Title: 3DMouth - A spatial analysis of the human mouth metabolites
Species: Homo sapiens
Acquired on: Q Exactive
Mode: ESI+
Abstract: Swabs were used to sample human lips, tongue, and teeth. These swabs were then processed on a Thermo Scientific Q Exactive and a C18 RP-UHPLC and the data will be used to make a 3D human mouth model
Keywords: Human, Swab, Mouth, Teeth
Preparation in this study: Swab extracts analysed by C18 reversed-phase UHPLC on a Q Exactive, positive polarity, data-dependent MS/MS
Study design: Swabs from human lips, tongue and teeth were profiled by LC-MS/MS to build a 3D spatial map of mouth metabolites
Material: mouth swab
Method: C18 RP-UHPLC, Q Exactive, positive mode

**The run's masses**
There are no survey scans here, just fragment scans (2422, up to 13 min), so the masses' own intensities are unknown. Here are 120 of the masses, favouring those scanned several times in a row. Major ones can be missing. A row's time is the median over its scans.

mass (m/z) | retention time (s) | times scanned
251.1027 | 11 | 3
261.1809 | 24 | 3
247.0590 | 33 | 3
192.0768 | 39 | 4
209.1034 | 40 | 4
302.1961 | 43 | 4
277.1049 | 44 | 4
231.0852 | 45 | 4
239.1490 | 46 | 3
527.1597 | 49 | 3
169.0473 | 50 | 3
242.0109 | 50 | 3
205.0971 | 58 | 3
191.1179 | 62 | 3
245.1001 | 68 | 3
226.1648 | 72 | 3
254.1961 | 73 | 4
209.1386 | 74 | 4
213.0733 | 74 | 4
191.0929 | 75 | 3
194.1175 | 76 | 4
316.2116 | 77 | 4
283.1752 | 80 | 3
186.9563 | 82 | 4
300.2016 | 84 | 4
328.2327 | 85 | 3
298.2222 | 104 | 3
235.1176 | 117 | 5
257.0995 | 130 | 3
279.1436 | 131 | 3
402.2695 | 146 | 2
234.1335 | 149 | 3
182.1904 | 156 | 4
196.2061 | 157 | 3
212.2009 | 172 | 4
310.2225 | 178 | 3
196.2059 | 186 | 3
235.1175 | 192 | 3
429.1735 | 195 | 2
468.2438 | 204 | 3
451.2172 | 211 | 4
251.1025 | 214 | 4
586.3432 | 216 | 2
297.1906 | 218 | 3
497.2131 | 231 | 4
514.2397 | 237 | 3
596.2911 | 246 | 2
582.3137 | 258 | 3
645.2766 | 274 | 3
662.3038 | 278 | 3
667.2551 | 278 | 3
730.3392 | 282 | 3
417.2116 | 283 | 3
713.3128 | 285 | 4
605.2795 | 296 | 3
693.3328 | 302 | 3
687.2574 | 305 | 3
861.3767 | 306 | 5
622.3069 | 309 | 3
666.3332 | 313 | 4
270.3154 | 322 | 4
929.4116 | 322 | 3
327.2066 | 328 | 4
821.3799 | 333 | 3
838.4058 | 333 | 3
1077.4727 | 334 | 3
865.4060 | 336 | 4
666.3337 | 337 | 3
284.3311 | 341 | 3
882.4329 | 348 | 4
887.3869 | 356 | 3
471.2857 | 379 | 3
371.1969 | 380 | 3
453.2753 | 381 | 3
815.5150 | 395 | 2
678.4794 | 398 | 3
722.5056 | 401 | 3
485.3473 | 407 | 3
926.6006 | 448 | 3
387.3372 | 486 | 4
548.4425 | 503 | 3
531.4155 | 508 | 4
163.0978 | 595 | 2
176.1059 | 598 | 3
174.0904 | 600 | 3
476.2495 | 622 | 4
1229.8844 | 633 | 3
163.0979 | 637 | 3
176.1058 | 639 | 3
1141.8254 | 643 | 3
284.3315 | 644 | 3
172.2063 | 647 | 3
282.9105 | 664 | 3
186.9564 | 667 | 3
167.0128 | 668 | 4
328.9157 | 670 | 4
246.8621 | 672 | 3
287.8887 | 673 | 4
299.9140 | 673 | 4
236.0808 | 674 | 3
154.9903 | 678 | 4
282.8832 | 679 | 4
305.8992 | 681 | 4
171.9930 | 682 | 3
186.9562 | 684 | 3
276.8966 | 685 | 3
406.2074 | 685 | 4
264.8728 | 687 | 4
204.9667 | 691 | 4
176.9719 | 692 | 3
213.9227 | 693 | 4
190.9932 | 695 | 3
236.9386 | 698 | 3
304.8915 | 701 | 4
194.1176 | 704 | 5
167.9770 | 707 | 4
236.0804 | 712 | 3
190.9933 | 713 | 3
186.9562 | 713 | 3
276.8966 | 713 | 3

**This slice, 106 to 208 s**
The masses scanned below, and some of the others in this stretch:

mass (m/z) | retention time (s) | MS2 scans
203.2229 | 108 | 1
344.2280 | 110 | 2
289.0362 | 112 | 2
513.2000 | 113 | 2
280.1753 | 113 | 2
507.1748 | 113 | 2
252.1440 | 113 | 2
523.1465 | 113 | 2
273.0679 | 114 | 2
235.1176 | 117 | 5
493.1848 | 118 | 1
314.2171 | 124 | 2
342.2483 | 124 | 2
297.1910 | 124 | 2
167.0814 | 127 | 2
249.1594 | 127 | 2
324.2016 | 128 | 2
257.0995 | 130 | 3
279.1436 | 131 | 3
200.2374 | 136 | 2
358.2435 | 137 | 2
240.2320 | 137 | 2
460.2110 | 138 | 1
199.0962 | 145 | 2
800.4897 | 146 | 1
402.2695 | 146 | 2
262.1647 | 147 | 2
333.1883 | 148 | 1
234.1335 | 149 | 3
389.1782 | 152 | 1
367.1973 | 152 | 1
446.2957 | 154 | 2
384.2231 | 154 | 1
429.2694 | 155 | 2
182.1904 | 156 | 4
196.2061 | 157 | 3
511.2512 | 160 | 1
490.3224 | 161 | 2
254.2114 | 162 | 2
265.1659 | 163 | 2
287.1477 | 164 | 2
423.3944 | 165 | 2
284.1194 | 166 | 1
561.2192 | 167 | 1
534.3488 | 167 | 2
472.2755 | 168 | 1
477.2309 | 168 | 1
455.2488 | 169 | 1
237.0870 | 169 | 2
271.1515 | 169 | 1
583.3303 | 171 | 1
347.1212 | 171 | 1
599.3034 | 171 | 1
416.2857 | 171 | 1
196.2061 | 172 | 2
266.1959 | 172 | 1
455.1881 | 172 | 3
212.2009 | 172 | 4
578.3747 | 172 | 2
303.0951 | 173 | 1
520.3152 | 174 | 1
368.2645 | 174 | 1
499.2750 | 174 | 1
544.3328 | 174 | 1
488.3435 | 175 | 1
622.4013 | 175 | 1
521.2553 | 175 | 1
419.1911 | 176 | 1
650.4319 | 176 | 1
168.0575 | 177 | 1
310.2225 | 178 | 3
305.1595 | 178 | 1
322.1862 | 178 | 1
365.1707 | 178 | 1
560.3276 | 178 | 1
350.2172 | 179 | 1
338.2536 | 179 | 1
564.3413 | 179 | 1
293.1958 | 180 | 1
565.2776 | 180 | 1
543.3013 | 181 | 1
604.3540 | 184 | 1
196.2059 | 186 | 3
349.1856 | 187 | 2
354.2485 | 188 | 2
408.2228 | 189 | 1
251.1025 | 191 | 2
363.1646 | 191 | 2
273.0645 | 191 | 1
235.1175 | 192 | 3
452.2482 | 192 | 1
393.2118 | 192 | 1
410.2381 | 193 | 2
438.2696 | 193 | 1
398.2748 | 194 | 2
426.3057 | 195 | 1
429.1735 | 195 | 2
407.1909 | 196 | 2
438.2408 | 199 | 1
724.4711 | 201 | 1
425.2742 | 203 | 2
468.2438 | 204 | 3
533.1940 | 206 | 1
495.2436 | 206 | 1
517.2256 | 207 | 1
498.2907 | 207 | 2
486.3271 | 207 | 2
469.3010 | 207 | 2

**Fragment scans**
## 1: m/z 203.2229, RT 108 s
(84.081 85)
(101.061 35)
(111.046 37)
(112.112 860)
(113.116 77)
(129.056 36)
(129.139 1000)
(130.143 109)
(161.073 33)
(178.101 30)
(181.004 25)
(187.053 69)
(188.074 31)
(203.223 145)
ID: Spermine, NCCCNCCCCNCCCN; C10H26N4, [M+H]+. No standard was run. (p = 0.92). Class: Organonitrogen compounds.
Peak assignments: m/z 84.081 C5H10N+; m/z 129.139 C7H17N2+ from *CCCCNCCCN; m/z 203.223 C10H27N4+ precursor
Chance of each structure for C10H26N4 [M+H]+: Spermine, NCCCNCCCCNCCCN (92%); not listed (8%)

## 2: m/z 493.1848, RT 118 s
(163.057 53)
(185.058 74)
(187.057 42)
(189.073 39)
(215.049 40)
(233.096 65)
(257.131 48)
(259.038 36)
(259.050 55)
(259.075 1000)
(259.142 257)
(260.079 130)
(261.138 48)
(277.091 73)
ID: Unassigned.

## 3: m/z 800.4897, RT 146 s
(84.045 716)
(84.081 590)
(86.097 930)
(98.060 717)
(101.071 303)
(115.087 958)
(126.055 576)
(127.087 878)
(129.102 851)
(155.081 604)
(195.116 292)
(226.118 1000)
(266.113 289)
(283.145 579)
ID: By mass alone: 115.087 C5H11N2O+, 101.071 C4H9N2O+, 86.097 C5H12N+, 84.081 C5H10N+, 84.045 C4H6NO+.

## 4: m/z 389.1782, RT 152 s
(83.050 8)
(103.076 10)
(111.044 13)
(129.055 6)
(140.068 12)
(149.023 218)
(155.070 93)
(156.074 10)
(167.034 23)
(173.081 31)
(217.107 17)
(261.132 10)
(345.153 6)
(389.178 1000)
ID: C16H30NaO9+; most likely C16H30O9 as [M+Na]+. No structure assigned. Another ion of the same compound would help confirm this. (p = 0.93).
Peak assignments: m/z 103.076 C5H11O2+; m/z 111.044 C6H7O2+; m/z 149.023 C8H5O3+; m/z 389.178 C16H30NaO9+ precursor

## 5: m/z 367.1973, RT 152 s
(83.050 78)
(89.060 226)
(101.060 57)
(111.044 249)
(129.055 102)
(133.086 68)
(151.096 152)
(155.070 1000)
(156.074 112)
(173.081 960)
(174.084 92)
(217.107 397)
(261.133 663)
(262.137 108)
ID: C16H31O9+; most likely C16H30O9 as [M+H]+. No structure assigned. (p = 1.00).
Peak assignments: m/z 83.050 C5H7O+; m/z 89.060 C4H9O2+; m/z 101.060 C5H9O2+; m/z 111.044 C6H7O2+; m/z 129.055 C6H9O3+; m/z 151.096 C6H15O4+; m/z 261.133 C12H21O6+ (C4H10O3 lost)
Chance of each structure for C16H30O9 [M+H]+: O=C(O)CCCCC(=O)OCCOCCOCCOCCOCCO (16%); O=C(CCCCC(=O)OCCOCCOCCO)OCCOCCO (in silico) (6%); not listed (78%)

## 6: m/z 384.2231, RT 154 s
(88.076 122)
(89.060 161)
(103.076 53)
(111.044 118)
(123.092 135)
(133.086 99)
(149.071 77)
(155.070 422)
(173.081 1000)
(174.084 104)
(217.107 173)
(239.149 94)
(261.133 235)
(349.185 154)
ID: Appears at about the same time as scan 5, and together they fit one molecule, C16H30O9, as [M+H]+ there and [M+NH4]+ here. Tentatively O=C(O)CCCCC(=O)OCCOCCOCCOCCOCCO (C16H30O9, [M+NH4]+). (p = 0.50).
Peak assignments: m/z 89.060 C4H9O2+; m/z 103.076 C5H11O2+; m/z 111.044 C6H7O2+; m/z 239.149 C10H23O6+ (C6H11NO3 lost); m/z 349.185 C16H29O8+ (H2O + NH3 lost)
Chance of each structure for C16H30O9 [M+NH4]+: O=C(O)CCCCC(=O)OCCOCCOCCOCCOCCO (50%); not listed (50%)

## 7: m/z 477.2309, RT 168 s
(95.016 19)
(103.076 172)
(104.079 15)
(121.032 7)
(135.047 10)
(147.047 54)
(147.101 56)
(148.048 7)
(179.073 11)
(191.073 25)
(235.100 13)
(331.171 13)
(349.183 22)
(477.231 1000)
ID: Tentatively O=C(O)CCCCC(=O)OCCOCCOCCOCCOCCOCCOCCO or a related isomer (C20H38O11, [M+Na]+). Another ion of the same compound would help confirm this. (p = 0.51).
Peak assignments: m/z 103.076 C5H11O2+; m/z 147.101 C7H15O3+; m/z 331.171 C14H28NaO7+ (C6H10O4 lost); m/z 349.183 C14H30NaO8+ (C6H8O3 lost); m/z 477.231 C20H38NaO11+ precursor

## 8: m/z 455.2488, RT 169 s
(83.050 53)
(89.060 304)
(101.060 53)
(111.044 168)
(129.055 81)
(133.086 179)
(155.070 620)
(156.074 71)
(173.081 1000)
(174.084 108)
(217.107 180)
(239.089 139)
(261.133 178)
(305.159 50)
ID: Comes out with scan 7, and the two masses fit one molecule, C20H38O11, as [M+Na]+ there and [M+H]+ here. So this ion is probably C20H39O11+.
Peak assignments: m/z 83.050 C5H7O+; m/z 89.060 C4H9O2+; m/z 101.060 C5H9O2+; m/z 111.044 C6H7O2+; m/z 129.055 C6H9O3+; m/z 261.133 C12H21O6+ (C8H18O5 lost); m/z 305.159 C14H25O7+ (C6H14O4 lost)
Chance of each structure for C20H38O11 [M+H]+: O=C(O)CCCCC(=O)OCCOCCOCCOCCOCCOCCOCCO (43%); not listed (57%)

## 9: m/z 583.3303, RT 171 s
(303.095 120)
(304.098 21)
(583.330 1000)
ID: Tentatively COCCOCCOCCOCCOCCOCCOCCOCCOCCOCCOCCOCCO (C25H52O13, [M+Na]+). (p = 0.65). Class: Organooxygen compounds. Another ion of the same compound would help confirm this.
Peak assignments: m/z 303.095 C9H19O11+; m/z 583.330 C25H52NaO13+ precursor

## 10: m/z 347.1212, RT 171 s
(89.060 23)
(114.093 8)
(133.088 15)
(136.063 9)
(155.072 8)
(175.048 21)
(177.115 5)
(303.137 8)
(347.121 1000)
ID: By mass alone: 114.093 C6H12NO+, 89.060 C4H9O2+. Tentative formulas, best first: C17H19N2O6+ 0.10.

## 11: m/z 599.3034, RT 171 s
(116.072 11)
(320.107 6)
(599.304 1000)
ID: Comes out with scan 9, and together they fit one molecule, C25H52O13, as [M+Na]+ there and [M+K]+ here. That would make the ion C25H52KO13+.

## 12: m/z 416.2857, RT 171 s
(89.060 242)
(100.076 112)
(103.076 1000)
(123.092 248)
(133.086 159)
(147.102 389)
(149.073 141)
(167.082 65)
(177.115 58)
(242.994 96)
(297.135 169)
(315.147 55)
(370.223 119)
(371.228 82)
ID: Tentatively COCCOCCOCCOCCOCCOCCOCCOCCOC or a related isomer (C18H38O9, [M+NH4]+). (p = 0.51).
Peak assignments: m/z 89.060 C4H9O2+; m/z 103.076 C5H11O2+; m/z 147.102 C7H15O3+; m/z 371.228 C16H35O9+ (C2H7N lost)
Chance of each structure for C18H38O9 [M+NH4]+: COCCOCCOCCOCCOCCOCCOCCOCCOC (36%); not listed (64%)

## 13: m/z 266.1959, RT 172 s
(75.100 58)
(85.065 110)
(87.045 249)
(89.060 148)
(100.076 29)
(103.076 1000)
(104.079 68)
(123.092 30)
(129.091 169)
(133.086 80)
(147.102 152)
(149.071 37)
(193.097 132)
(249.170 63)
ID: Ion formula probably C12H28NO5+. (p = 0.55).
Peak assignments: m/z 85.065 C5H9O+; m/z 87.045 C4H7O2+; m/z 89.060 C4H9O2+ (C8H19NO3 lost); m/z 103.076 C5H11O2+ (C7H17NO3 lost); m/z 129.091 C7H13O2+; m/z 147.102 C7H15O3+ (C5H13NO2 lost); m/z 249.170 C12H25O5+ (NH3 lost)
Chance of each structure for C12H24O5 [M+NH4]+: 3-[2-[2-[2-(2-methoxyethoxy)ethoxy]ethoxy]ethoxy]prop-1-ene, C=CCOCCOCCOCCOCCOC (28%); not listed (72%)

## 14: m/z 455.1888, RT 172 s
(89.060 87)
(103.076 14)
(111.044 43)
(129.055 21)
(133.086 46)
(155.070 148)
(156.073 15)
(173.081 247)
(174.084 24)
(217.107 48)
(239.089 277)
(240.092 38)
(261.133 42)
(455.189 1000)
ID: Tentatively Lactone G (AA-DEG), O=C1CCCCC(=O)OCCOCCO1 (C10H16O5, [2M+Na]+). Another ion of the same compound would help confirm this. (p = 0.58).
Peak assignments: m/z 89.060 C4H9O2+; m/z 103.076 C5H11O2+; m/z 111.044 C6H7O2+; m/z 129.055 C6H9O3+; m/z 455.189 C20H32NaO10+ precursor

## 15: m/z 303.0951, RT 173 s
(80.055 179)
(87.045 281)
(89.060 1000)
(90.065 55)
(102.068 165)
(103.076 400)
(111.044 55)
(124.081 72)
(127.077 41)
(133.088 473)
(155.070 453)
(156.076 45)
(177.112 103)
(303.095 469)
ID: By mass alone: 89.060 C4H9O2+, 87.045 C4H7O2+.

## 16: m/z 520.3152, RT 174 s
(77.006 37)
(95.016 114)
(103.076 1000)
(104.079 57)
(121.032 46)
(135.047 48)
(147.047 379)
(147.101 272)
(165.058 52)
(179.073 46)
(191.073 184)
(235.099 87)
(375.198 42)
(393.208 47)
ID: Ion formula probably C22H50NO10S+. (p = 0.85).
Peak assignments: m/z 95.016 C2H7O2S+; m/z 103.076 C5H11O2+; m/z 121.032 C4H9O2S+; m/z 135.047 C5H11O2S+; m/z 147.047 C6H11O2S+; m/z 147.101 C7H15O3+; m/z 165.058 C6H13O3S+; m/z 179.073 C7H15O3S+; m/z 191.073 C8H15O3S+

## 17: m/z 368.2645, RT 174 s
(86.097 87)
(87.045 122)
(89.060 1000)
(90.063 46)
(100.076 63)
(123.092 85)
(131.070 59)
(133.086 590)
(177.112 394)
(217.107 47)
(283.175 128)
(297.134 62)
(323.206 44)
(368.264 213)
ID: By mass alone: 89.060 C4H9O2+, 87.045 C4H7O2+, 86.097 C5H12N+. Tentative formulas, best first: C17H38NO7+ 0.32.

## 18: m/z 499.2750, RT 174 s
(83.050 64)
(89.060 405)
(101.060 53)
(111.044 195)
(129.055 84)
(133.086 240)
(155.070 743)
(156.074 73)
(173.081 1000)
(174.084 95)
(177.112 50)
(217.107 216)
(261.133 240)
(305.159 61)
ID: Tentatively O=C(O)CCCCC(=O)OCCOCCOCCOCCOCCOCCOCCOCCO or a related isomer (C22H42O12, [M+H]+). (p = 0.51).
Peak assignments: m/z 83.050 C5H7O+; m/z 89.060 C4H9O2+; m/z 101.060 C5H9O2+; m/z 111.044 C6H7O2+; m/z 129.055 C6H9O3+; m/z 177.112 C8H17O4+; m/z 261.133 C12H21O6+; m/z 305.159 C14H25O7+ (C8H18O5 lost)
Chance of each structure for C22H42O12 [M+H]+: O=C(O)CCCCC(=O)OCCOCCOCCOCCOCCOCCOCCOCCO (40%); O=C(CCCCC(=O)OCCOCCOCCOCCO)OCCOCCOCCOCCO (4%); not listed (56%)

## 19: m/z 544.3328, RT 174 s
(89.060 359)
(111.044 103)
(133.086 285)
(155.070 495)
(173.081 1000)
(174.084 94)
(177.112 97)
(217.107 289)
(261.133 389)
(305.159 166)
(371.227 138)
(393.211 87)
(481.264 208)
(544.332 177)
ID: Tentatively CCOCCOCCOCCOCCOCCOCCOCCOCCOC(=O)CCCCC(=O)O or a related isomer (C24H46O12, [M+NH4]+). (p = 0.51).
Peak assignments: m/z 89.060 C4H9O2+; m/z 111.044 C6H7O2+; m/z 177.112 C8H17O4+; m/z 261.133 C12H21O6+; m/z 371.227 C16H35O9+ (C8H15NO3 lost); m/z 481.264 C22H41O11+; m/z 544.332 C24H50NO12+ precursor
Chance of each structure for C24H46O12 [M+NH4]+: CCOCCOCCOCCOCCOCCOCCOCCOCCOC(=O)CCCCC(=O)O (37%); not listed (63%)

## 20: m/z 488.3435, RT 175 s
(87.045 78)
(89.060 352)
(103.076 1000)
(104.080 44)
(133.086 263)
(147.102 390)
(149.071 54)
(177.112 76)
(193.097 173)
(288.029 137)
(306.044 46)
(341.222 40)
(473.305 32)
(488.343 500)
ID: C22H50NO10+; most likely C22H46O10 as [M+NH4]+. No structure assigned. (p = 0.84). Class: Organooxygen compounds. A better scan would help confirm this.
Peak assignments: m/z 87.045 C4H7O2+; m/z 89.060 C4H9O2+; m/z 103.076 C5H11O2+; m/z 147.102 C7H15O3+; m/z 177.112 C8H17O4+; m/z 488.343 C22H50NO10+ precursor
Chance of each structure for C22H46O10 [M+NH4]+: CCCOCCOCCOCCOCCOCCOCCOCCOCCOCCOC (40%); COCCOCCOCCOCCOCCOCCOCCOCCOCCOC(C)C (11%); not listed (49%)

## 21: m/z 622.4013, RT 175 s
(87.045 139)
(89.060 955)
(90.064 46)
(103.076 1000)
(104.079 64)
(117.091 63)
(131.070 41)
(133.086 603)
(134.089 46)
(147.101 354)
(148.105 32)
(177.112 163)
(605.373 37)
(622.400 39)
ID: Tentatively COCCOCCOCCOCCOCCOCCOCCOCCOCCOCCOCCOCCOCCO (C27H56O14, [M+NH4]+). (p = 0.65). Class: Organooxygen compounds.
Peak assignments: m/z 87.045 C4H7O2+; m/z 89.060 C4H9O2+; m/z 103.076 C5H11O2+; m/z 117.091 C6H13O2+; m/z 131.070 C6H11O3+; m/z 147.101 C7H15O3+; m/z 177.112 C8H17O4+; m/z 622.400 C27H60NO14+ precursor
Chance of each structure for C27H56O14 [M+NH4]+: COCCOCCOCCOCCOCCOCCOCCOCCOCCOCCOCCOCCOCCO (65%); not listed (35%)

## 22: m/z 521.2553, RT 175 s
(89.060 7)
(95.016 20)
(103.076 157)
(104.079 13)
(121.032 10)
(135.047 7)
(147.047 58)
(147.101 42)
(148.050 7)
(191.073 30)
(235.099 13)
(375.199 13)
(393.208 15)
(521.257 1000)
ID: Appears at about the same time as scan 18, and together they fit one molecule, C22H42O12, as [M+H]+ there and [M+Na]+ here. So this ion is probably C22H42NaO12+.
Peak assignments: m/z 89.060 C4H9O2+; m/z 103.076 C5H11O2+; m/z 147.101 C7H15O3+; m/z 235.099 C13H15O4+; m/z 375.199 C16H32NaO8+ (C6H10O4 lost); m/z 393.208 C16H34NaO9+ (C6H8O3 lost); m/z 521.257 C22H42NaO12+ precursor

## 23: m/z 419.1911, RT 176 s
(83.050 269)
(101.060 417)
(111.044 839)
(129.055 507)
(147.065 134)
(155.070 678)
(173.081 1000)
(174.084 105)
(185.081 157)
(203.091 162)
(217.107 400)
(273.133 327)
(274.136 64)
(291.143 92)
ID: C19H31O10+; most likely C19H30O10 as [M+H]+. No structure assigned. (p = 0.77).
Peak assignments: m/z 83.050 C5H7O+; m/z 101.060 C5H9O2+; m/z 111.044 C6H7O2+; m/z 129.055 C6H9O3+; m/z 147.065 C6H11O4+; m/z 185.081 C9H13O4+; m/z 203.091 C9H15O5+; m/z 273.133 C13H21O6+ (C6H10O4 lost); m/z 291.143 C13H23O7+ (C6H8O3 lost)

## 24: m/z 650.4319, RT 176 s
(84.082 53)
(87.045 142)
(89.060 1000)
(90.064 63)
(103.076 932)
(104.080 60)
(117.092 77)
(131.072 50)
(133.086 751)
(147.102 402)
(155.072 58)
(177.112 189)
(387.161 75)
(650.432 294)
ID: C29H64NO14+; most likely C29H60O14 as [M+NH4]+. No structure assigned. (p = 0.85). Class: Organooxygen compounds.
Peak assignments: m/z 87.045 C4H7O2+; m/z 89.060 C4H9O2+; m/z 103.076 C5H11O2+; m/z 117.092 C6H13O2+; m/z 131.072 C6H11O3+; m/z 147.102 C7H15O3+; m/z 177.112 C8H17O4+; m/z 650.432 C29H64NO14+ precursor

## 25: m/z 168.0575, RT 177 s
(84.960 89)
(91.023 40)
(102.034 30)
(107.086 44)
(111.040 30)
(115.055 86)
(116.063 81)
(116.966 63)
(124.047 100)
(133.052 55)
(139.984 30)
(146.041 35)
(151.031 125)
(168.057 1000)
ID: Ion formula probably C9H11ClN+. Possibly formed in the source.

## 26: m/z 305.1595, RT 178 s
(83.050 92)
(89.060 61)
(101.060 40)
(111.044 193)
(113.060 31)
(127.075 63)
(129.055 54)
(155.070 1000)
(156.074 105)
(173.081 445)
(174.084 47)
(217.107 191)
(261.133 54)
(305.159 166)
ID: C14H25O7+; most likely C14H24O7 as [M+H]+. No structure assigned. (p = 0.87).
Peak assignments: m/z 83.050 C5H7O+; m/z 89.060 C4H9O2+; m/z 111.044 C6H7O2+ (C8H18O5 lost); m/z 127.075 C7H11O2+ (C7H14O5 lost); m/z 129.055 C6H9O3+ (C8H16O4 lost); m/z 261.133 C12H21O6+ (C2H4O lost); m/z 305.159 C14H25O7+ precursor
Chance of each structure: 1,4,7,10,13-pentaoxacyclononadecane-14,19-dione, O=C1CCCCC(=O)OCCOCCOCCOCCO1 as [M+H]+ (37%); bis[2-(2-hydroxyethoxy)ethyl] hexanedioate, O=C(CCCCC(=O)OCCOCCO)OCCOCCO as [M+H-H2O]+ (8%); not listed (55%)

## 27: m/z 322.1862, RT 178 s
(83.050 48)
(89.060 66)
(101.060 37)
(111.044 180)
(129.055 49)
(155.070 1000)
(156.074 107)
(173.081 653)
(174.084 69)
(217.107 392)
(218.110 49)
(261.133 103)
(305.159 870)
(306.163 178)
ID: Elutes with scan 26, and together they fit one molecule, C14H24O7, as [M+H]+ there and [M+NH4]+ here. Tentatively 1,4,7,10,13-pentaoxacyclononadecane-14,19-dione, O=C1CCCCC(=O)OCCOCCOCCOCCO1 (C14H24O7, [M+NH4]+). (p = 0.52).
Peak assignments: m/z 83.050 C5H7O+; m/z 89.060 C4H9O2+; m/z 111.044 C6H7O2+; m/z 129.055 C6H9O3+ (C8H19NO4 lost); m/z 261.133 C12H21O6+ (C2H7NO lost); m/z 305.159 C14H25O7+ (NH3 lost)
Chance of each structure for C14H24O7 [M+NH4]+: 1,4,7,10,13-pentaoxacyclononadecane-14,19-dione, O=C1CCCCC(=O)OCCOCCOCCOCCO1 (52%); not listed (48%)

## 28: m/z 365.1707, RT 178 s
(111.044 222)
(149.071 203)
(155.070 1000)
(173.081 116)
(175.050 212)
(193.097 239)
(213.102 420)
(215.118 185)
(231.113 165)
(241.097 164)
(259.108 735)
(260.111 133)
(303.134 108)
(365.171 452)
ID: C18H25N2O6+; most likely C18H24N2O6 as [M+H]+. No structure assigned. (p = 0.89).
Peak assignments: m/z 111.044 C6H7O2+; m/z 149.071 C8H9N2O+; m/z 175.050 C9H7N2O2+ (C9H18O4 lost); m/z 193.097 C10H13N2O2+ (C8H12O4 lost); m/z 213.102 C13H13N2O+ (C5H12O5 lost); m/z 215.118 C13H15N2O+ (C5H10O5 lost); m/z 231.113 C13H15N2O2+ (C5H10O4 lost); m/z 259.108 C14H15N2O3+ (C4H10O3 lost); m/z 303.134 C16H19N2O4+ (C2H6O2 lost); m/z 365.171 C18H25N2O6+ precursor

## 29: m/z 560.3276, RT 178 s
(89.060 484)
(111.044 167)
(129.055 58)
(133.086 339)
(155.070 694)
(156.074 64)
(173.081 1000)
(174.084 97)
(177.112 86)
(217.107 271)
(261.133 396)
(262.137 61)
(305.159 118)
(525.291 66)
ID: Tentatively O=C(O)CCCCC(=O)OCCOCCOCCOCCOCCOCCOCCOCCOCCO or a related isomer (C24H46O13, [M+NH4]+). (p = 0.51).
Peak assignments: m/z 89.060 C4H9O2+; m/z 111.044 C6H7O2+; m/z 129.055 C6H9O3+; m/z 177.112 C8H17O4+; m/z 261.133 C12H21O6+; m/z 305.159 C14H25O7+; m/z 525.291 C24H45O12+ (H2O + NH3 lost)
Chance of each structure for C24H46O13 [M+NH4]+: O=C(O)CCCCC(=O)OCCOCCOCCOCCOCCOCCOCCOCCOCCO (41%); not listed (59%)

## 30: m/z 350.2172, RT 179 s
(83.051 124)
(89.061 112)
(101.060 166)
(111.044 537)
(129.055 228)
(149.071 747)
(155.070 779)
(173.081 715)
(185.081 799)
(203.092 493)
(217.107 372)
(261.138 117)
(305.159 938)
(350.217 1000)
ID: Losses from the precursor: C2H7N to 305.159. Tentative formulas, best first: C16H32NO7+ 0.54. Assuming C16H32NO7+: peaks explained: 305.159 C14H25O7+, 203.092 C9H15O5+, 185.081 C9H13O4+, 129.055 C6H9O3+, 111.044 C6H7O2+, 101.060 C5H9O2+, 89.061 C4H9O2+, 83.051 C5H7O+.

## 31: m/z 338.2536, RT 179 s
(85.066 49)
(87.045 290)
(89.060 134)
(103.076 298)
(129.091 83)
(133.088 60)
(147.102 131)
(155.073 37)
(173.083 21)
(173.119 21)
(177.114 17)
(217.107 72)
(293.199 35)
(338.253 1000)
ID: Ion formula probably C16H36NO6+. (p = 0.57).
Peak assignments: m/z 85.066 C5H9O+; m/z 87.045 C4H7O2+; m/z 89.060 C4H9O2+; m/z 103.076 C5H11O2+; m/z 129.091 C7H13O2+; m/z 147.102 C7H15O3+ (C9H21NO3 lost); m/z 173.119 C9H17O3+; m/z 177.114 C8H17O4+ (C8H19NO2 lost); m/z 293.199 C14H29O6+ (C2H7N lost); m/z 338.253 C16H36NO6+ precursor
Chance of each structure for C16H32O6 [M+NH4]+: C=CCOCCOCCOCCOCCOCCOC(C)C (13%); C=CCOCCOCCOCCOCCOCCOCCC (in silico) (9%); not listed (78%)

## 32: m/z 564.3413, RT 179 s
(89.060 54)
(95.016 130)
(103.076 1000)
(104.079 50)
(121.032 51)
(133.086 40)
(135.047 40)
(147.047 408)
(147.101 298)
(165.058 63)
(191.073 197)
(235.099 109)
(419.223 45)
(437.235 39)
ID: Ion formula probably C24H54NO11S+. (p = 0.86).
Peak assignments: m/z 89.060 C4H9O2+; m/z 95.016 C2H7O2S+; m/z 103.076 C5H11O2+; m/z 121.032 C4H9O2S+; m/z 135.047 C5H11O2S+; m/z 147.047 C6H11O2S+; m/z 147.101 C7H15O3+; m/z 165.058 C6H13O3S+; m/z 191.073 C8H15O3S+

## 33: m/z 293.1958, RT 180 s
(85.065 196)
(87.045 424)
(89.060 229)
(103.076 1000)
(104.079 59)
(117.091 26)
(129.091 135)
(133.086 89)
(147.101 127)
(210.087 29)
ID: C14H29O6+; most likely C14H28O6 as [M+H]+. No structure assigned. (p = 0.84).
Peak assignments: m/z 85.065 C5H9O+; m/z 87.045 C4H7O2+; m/z 89.060 C4H9O2+; m/z 103.076 C5H11O2+ (C9H18O4 lost); m/z 129.091 C7H13O2+ (C7H16O4 lost); m/z 147.101 C7H15O3+ (C7H14O3 lost)
Chance of each structure for C14H28O6 [M+H]+: C=CCOCCOCCOCCOCCOCCOC (47%); 2,12-dimethyl-1,4,7,10,13,16-hexaoxacyclooctadecane, CC1COCCOCCOCC(C)OCCOCCO1 (3%); not listed (50%)

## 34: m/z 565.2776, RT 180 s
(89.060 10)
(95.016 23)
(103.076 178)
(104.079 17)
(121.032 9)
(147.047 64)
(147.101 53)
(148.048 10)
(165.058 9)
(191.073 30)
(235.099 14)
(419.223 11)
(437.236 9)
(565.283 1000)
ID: C24H46NaO13+; most likely C24H46O13 as [M+Na]+. No structure assigned. Another ion of the same compound would help confirm this. (p = 0.92).
Peak assignments: m/z 89.060 C4H9O2+; m/z 103.076 C5H11O2+; m/z 147.101 C7H15O3+; m/z 235.099 C13H15O4+; m/z 419.223 C18H36NaO9+ (C6H10O4 lost); m/z 565.283 C24H46NaO13+ precursor

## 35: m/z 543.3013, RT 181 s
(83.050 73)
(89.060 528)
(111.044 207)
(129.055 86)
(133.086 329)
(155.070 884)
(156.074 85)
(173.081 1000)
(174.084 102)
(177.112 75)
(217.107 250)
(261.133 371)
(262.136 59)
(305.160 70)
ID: Appears at about the same time as scan 29, and together they fit one molecule, C24H46O13, as [M+NH4]+ there and [M+H]+ here. Tentatively O=C(O)CCCCC(=O)OCCOCCOCCOCCOCCOCCOCCOCCOCCO (C24H46O13, [M+H]+). (p = 0.52). Class: Hydroxy acids and derivatives.
Peak assignments: m/z 83.050 C5H7O+; m/z 89.060 C4H9O2+; m/z 111.044 C6H7O2+; m/z 129.055 C6H9O3+; m/z 177.112 C8H17O4+; m/z 261.133 C12H21O6+; m/z 305.160 C14H25O7+
Chance of each structure for C24H46O13 [M+H]+: O=C(O)CCCCC(=O)OCCOCCOCCOCCOCCOCCOCCOCCOCCO (52%); not listed (48%)

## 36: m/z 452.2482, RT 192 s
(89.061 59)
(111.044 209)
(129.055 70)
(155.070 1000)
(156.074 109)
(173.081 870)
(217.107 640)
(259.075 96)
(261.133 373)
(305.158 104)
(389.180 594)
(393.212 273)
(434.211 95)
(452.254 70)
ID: C20H38NO10+; most likely C20H34O10 as [M+NH4]+. No structure assigned. (p = 0.81).
Peak assignments: m/z 89.061 C4H9O2+; m/z 111.044 C6H7O2+; m/z 129.055 C6H9O3+; m/z 261.133 C12H21O6+ (C8H17NO4 lost); m/z 305.158 C14H25O7+ (C6H13NO3 lost); m/z 389.180 C18H29O9+; m/z 393.212 C18H33O9+ (C2H5NO lost); m/z 452.254 C20H38NO10+ precursor

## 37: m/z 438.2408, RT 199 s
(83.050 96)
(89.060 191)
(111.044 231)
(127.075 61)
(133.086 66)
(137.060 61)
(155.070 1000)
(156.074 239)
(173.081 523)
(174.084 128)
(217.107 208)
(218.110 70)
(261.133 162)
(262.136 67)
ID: C20H37O10+; most likely C20H36O10 as [M+H]+. No structure assigned. What was isolated is the M+1 isotope of that ion. (p = 0.85)

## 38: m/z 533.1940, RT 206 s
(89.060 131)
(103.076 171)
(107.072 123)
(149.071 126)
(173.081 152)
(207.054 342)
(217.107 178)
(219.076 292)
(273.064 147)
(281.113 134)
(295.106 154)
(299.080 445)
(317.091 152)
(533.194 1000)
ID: By mass alone: 89.060 C4H9O2+.

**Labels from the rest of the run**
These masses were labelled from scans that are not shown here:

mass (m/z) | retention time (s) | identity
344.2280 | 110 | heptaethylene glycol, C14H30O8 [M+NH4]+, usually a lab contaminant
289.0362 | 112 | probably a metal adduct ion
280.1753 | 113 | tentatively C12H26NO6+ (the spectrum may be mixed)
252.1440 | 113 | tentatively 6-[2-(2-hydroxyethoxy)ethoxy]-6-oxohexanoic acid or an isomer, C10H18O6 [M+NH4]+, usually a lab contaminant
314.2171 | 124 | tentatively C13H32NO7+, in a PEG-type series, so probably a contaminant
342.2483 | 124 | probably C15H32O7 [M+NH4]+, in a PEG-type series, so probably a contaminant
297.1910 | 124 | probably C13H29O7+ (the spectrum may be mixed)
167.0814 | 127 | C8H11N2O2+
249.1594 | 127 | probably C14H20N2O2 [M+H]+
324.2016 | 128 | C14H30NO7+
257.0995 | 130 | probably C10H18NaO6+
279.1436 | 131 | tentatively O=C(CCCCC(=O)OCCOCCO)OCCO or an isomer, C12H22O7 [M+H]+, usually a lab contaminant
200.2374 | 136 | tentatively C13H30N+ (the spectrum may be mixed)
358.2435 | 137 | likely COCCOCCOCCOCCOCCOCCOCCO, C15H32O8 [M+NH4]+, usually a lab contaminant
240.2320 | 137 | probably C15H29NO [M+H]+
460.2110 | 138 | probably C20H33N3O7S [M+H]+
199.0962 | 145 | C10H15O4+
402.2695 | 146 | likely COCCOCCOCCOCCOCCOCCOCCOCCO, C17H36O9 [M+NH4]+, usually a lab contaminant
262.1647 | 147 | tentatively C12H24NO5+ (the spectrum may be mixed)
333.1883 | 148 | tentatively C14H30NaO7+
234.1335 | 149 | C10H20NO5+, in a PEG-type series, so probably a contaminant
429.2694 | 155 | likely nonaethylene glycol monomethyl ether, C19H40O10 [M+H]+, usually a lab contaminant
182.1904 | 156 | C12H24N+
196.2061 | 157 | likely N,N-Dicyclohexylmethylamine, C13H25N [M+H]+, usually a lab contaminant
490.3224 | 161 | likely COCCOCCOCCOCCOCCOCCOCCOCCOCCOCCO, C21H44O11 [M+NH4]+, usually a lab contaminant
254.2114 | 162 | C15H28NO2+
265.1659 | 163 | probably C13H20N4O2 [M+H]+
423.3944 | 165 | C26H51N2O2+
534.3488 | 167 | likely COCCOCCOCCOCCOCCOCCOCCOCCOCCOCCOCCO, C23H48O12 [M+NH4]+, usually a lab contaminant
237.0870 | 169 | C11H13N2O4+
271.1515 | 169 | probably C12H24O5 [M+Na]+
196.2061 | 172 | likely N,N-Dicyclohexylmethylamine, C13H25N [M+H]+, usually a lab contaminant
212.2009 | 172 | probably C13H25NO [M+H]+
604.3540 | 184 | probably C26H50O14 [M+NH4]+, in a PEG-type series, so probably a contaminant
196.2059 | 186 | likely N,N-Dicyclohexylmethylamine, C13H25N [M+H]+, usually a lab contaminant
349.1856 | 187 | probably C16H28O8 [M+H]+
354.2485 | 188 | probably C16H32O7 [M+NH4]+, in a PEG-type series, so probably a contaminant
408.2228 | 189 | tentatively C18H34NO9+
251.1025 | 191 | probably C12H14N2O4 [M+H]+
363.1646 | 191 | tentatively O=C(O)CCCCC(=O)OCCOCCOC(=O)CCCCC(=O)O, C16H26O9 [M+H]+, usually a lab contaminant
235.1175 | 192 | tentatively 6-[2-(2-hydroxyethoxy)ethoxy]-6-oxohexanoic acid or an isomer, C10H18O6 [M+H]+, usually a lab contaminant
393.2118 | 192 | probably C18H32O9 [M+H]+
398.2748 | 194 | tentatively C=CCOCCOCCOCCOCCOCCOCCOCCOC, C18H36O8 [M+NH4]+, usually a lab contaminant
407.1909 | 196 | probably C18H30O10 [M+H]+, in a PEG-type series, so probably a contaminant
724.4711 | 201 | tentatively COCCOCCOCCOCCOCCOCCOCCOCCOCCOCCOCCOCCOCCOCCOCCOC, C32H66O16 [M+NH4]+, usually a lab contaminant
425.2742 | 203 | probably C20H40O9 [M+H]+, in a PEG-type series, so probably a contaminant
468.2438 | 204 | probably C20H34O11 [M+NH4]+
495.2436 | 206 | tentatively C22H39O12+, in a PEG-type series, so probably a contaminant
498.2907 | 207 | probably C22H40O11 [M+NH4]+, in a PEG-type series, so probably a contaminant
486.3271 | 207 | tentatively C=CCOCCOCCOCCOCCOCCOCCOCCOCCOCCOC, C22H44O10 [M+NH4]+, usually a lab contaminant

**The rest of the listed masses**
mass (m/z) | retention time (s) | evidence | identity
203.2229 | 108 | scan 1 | Spermine, C10H26N4 [M+H]+
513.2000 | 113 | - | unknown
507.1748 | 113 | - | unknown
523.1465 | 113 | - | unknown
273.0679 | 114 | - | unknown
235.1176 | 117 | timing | probably [M+H]+ of the molecule that gives 252.1440 (C10H18O6), usually a lab contaminant
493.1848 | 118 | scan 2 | unknown
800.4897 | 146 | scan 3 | unknown
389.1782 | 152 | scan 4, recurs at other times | probably C16H30O9 [M+Na]+ (perhaps background, or a peak's tail)
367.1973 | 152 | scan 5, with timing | probably [M+H]+ of the molecule that gives 384.2231 (tentatively O=C(O)CCCCC(=O)OCCOCCOCCOCCOCCO), usually a lab contaminant
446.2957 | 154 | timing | probably [M+NH4]+ of the molecule that gives 429.2694 (likely nonaethylene glycol monomethyl ether), usually a lab contaminant
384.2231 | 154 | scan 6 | tentatively O=C(O)CCCCC(=O)OCCOCCOCCOCCOCCO, C16H30O9 [M+NH4]+, usually a lab contaminant
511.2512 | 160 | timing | probably [M+K]+ of the molecule that gives 490.3224 (likely COCCOCCOCCOCCOCCOCCOCCOCCOCCOCCO), usually a lab contaminant
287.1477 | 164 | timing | probably [M+Na]+ of the molecule that gives 265.1659 (C13H20N4O2)
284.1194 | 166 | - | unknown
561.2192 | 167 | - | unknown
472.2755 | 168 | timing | probably [M+NH4]+ of the molecule that gives 477.2309 (tentatively O=C(O)CCCCC(=O)OCCOCCOCCOCCOCCOCCOCCO or an isomer), usually a lab contaminant
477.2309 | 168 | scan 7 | tentatively O=C(O)CCCCC(=O)OCCOCCOCCOCCOCCOCCOCCO or an isomer, C20H38O11 [M+Na]+, usually a lab contaminant
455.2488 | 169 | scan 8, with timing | probably [M+H]+ of the molecule that gives 477.2309 (tentatively O=C(O)CCCCC(=O)OCCOCCOCCOCCOCCOCCOCCO or an isomer), usually a lab contaminant
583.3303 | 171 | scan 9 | tentatively COCCOCCOCCOCCOCCOCCOCCOCCOCCOCCOCCOCCO, C25H52O13 [M+Na]+, usually a lab contaminant
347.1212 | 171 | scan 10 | unknown
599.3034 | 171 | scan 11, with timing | probably [M+K]+ of the molecule that gives 583.3303 (tentatively COCCOCCOCCOCCOCCOCCOCCOCCOCCOCCOCCOCCO), usually a lab contaminant
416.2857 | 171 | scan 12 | tentatively COCCOCCOCCOCCOCCOCCOCCOCCOC or an isomer, C18H38O9 [M+NH4]+, usually a lab contaminant
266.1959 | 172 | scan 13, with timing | probably [M+NH4]+ of the molecule that gives 271.1515 (C12H24O5)
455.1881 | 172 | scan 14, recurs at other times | tentatively Lactone G (AA-DEG), C10H16O5 [2M+Na]+, usually a lab contaminant (perhaps background, or a peak's tail)
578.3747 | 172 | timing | probably [M+NH4]+ of the molecule that gives 583.3303 (tentatively COCCOCCOCCOCCOCCOCCOCCOCCOCCOCCOCCOCCO), usually a lab contaminant
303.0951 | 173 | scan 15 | unknown
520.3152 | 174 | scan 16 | tentatively C22H50NO10S+
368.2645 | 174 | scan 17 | unknown
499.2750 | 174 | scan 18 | tentatively O=C(O)CCCCC(=O)OCCOCCOCCOCCOCCOCCOCCOCCO or an isomer, C22H42O12 [M+H]+, usually a lab contaminant
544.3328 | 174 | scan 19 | tentatively CCOCCOCCOCCOCCOCCOCCOCCOCCOC(=O)CCCCC(=O)O or an isomer, C24H46O12 [M+NH4]+, usually a lab contaminant
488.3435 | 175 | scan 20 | probably C22H46O10 [M+NH4]+
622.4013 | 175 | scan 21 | tentatively COCCOCCOCCOCCOCCOCCOCCOCCOCCOCCOCCOCCOCCO, C27H56O14 [M+NH4]+, usually a lab contaminant
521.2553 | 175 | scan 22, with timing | probably [M+Na]+ of the molecule that gives 499.2750 (tentatively O=C(O)CCCCC(=O)OCCOCCOCCOCCOCCOCCOCCOCCO or an isomer), usually a lab contaminant
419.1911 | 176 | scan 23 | probably C19H30O10 [M+H]+
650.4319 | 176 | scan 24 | probably C29H60O14 [M+NH4]+, in a PEG-type series, so probably a contaminant
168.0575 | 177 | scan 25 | tentatively C9H11ClN+
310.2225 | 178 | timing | probably [M+NH4]+ of the molecule that gives 293.1958 (C14H28O6), in a PEG-type series, so probably a contaminant
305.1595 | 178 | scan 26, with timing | probably [M+H]+ of the molecule that gives 322.1862 (C14H24O7), usually a lab contaminant
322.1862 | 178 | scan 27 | tentatively 1,4,7,10,13-pentaoxacyclononadecane-14,19-dione, C14H24O7 [M+NH4]+, usually a lab contaminant
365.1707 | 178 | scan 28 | probably C18H24N2O6 [M+H]+
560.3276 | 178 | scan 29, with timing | probably [M+NH4]+ of the molecule that gives 543.3013 (tentatively O=C(O)CCCCC(=O)OCCOCCOCCOCCOCCOCCOCCOCCOCCO), usually a lab contaminant
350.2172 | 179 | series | likely a PEG-type polymer or detergent, in a series with steps of C2H4O
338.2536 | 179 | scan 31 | tentatively C16H36NO6+
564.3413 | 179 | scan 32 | tentatively C24H54NO11S+
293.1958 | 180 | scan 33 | probably C14H28O6 [M+H]+, in a PEG-type series, so probably a contaminant
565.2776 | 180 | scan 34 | probably C24H46O13 [M+Na]+
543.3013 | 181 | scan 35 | tentatively O=C(O)CCCCC(=O)OCCOCCOCCOCCOCCOCCOCCOCCOCCO, C24H46O13 [M+H]+, usually a lab contaminant
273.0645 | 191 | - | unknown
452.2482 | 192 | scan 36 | probably C20H34O10 [M+NH4]+
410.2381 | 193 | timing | probably [M+NH4]+ of the molecule that gives 393.2118 (C18H32O9)
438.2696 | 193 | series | likely a PEG-type polymer or detergent, in a series with steps of C2H4O
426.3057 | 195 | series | likely a PEG-type polymer or detergent, in a series with steps of C2H4O
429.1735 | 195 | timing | probably [M+Na]+ of the molecule that gives 407.1909 (C18H30O10), in a PEG-type series, so probably a contaminant
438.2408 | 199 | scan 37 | perhaps an isotope peak of C20H37O10+
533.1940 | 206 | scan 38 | unknown
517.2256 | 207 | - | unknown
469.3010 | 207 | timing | probably [M+H]+ of the molecule that gives 486.3271 (tentatively C=CCOCCOCCOCCOCCOCCOCCOCCOCCOCCOC), usually a lab contaminant

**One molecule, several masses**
- At 113 s, 2 masses probably come from one molecule, tentatively 6-[2-(2-hydroxyethoxy)ethoxy]-6-oxohexanoic acid or an isomer (C10H18O6), usually a lab contaminant: 252.1440 [M+NH4]+ and 235.1176 [M+H]+.
- At 154 s, 2 masses probably come from one molecule, tentatively O=C(O)CCCCC(=O)OCCOCCOCCOCCOCCO (C16H30O9), usually a lab contaminant: 384.2231 [M+NH4]+ and 367.1973 [M+H]+.
- At 155 s, 2 masses probably come from one molecule, likely nonaethylene glycol monomethyl ether (C19H40O10), usually a lab contaminant: 429.2694 [M+H]+ and 446.2957 [M+NH4]+.
- At 161 s, 2 masses probably come from one molecule, likely COCCOCCOCCOCCOCCOCCOCCOCCOCCOCCO (C21H44O11), usually a lab contaminant: 490.3224 [M+NH4]+ and 511.2512 [M+K]+.
- At 163 s, 2 masses probably come from one molecule, C13H20N4O2: 265.1659 [M+H]+ and 287.1477 [M+Na]+.
- At 168 s, 3 masses probably come from one molecule, tentatively O=C(O)CCCCC(=O)OCCOCCOCCOCCOCCOCCOCCO or an isomer (C20H38O11), usually a lab contaminant: 477.2309 [M+Na]+, 455.2488 [M+H]+ and 472.2755 [M+NH4]+.
- At 169 s, 2 masses probably come from one molecule, C12H24O5: 271.1515 [M+Na]+ and 266.1959 [M+NH4]+.
- At 171 s, 3 masses probably come from one molecule, tentatively COCCOCCOCCOCCOCCOCCOCCOCCOCCOCCOCCOCCO (C25H52O13), usually a lab contaminant: 583.3303 [M+Na]+, 578.3747 [M+NH4]+ and 599.3034 [M+K]+.
- At 174 s, 2 masses probably come from one molecule, tentatively O=C(O)CCCCC(=O)OCCOCCOCCOCCOCCOCCOCCOCCO or an isomer (C22H42O12), usually a lab contaminant: 499.2750 [M+H]+ and 521.2553 [M+Na]+.
- At 178 s, 2 masses probably come from one molecule, tentatively 1,4,7,10,13-pentaoxacyclononadecane-14,19-dione (C14H24O7), usually a lab contaminant: 322.1862 [M+NH4]+ and 305.1595 [M+H]+.
- At 180 s, 2 masses probably come from one molecule, C14H28O6, in a PEG-type series, so probably a contaminant: 293.1958 [M+H]+ and 310.2225 [M+NH4]+.
- At 181 s, 2 masses probably come from one molecule, tentatively O=C(O)CCCCC(=O)OCCOCCOCCOCCOCCOCCOCCOCCOCCO (C24H46O13), usually a lab contaminant: 543.3013 [M+H]+ and 560.3276 [M+NH4]+.
- At 192 s, 2 masses probably come from one molecule, C18H32O9: 393.2118 [M+H]+ and 410.2381 [M+NH4]+.
- At 196 s, 2 masses probably come from one molecule, C18H30O10, in a PEG-type series, so probably a contaminant: 407.1909 [M+H]+ and 429.1735 [M+Na]+.
- At 207 s, 2 masses probably come from one molecule, tentatively C=CCOCCOCCOCCOCCOCCOCCOCCOCCOCCOC (C22H44O10), usually a lab contaminant: 486.3271 [M+NH4]+ and 469.3010 [M+H]+.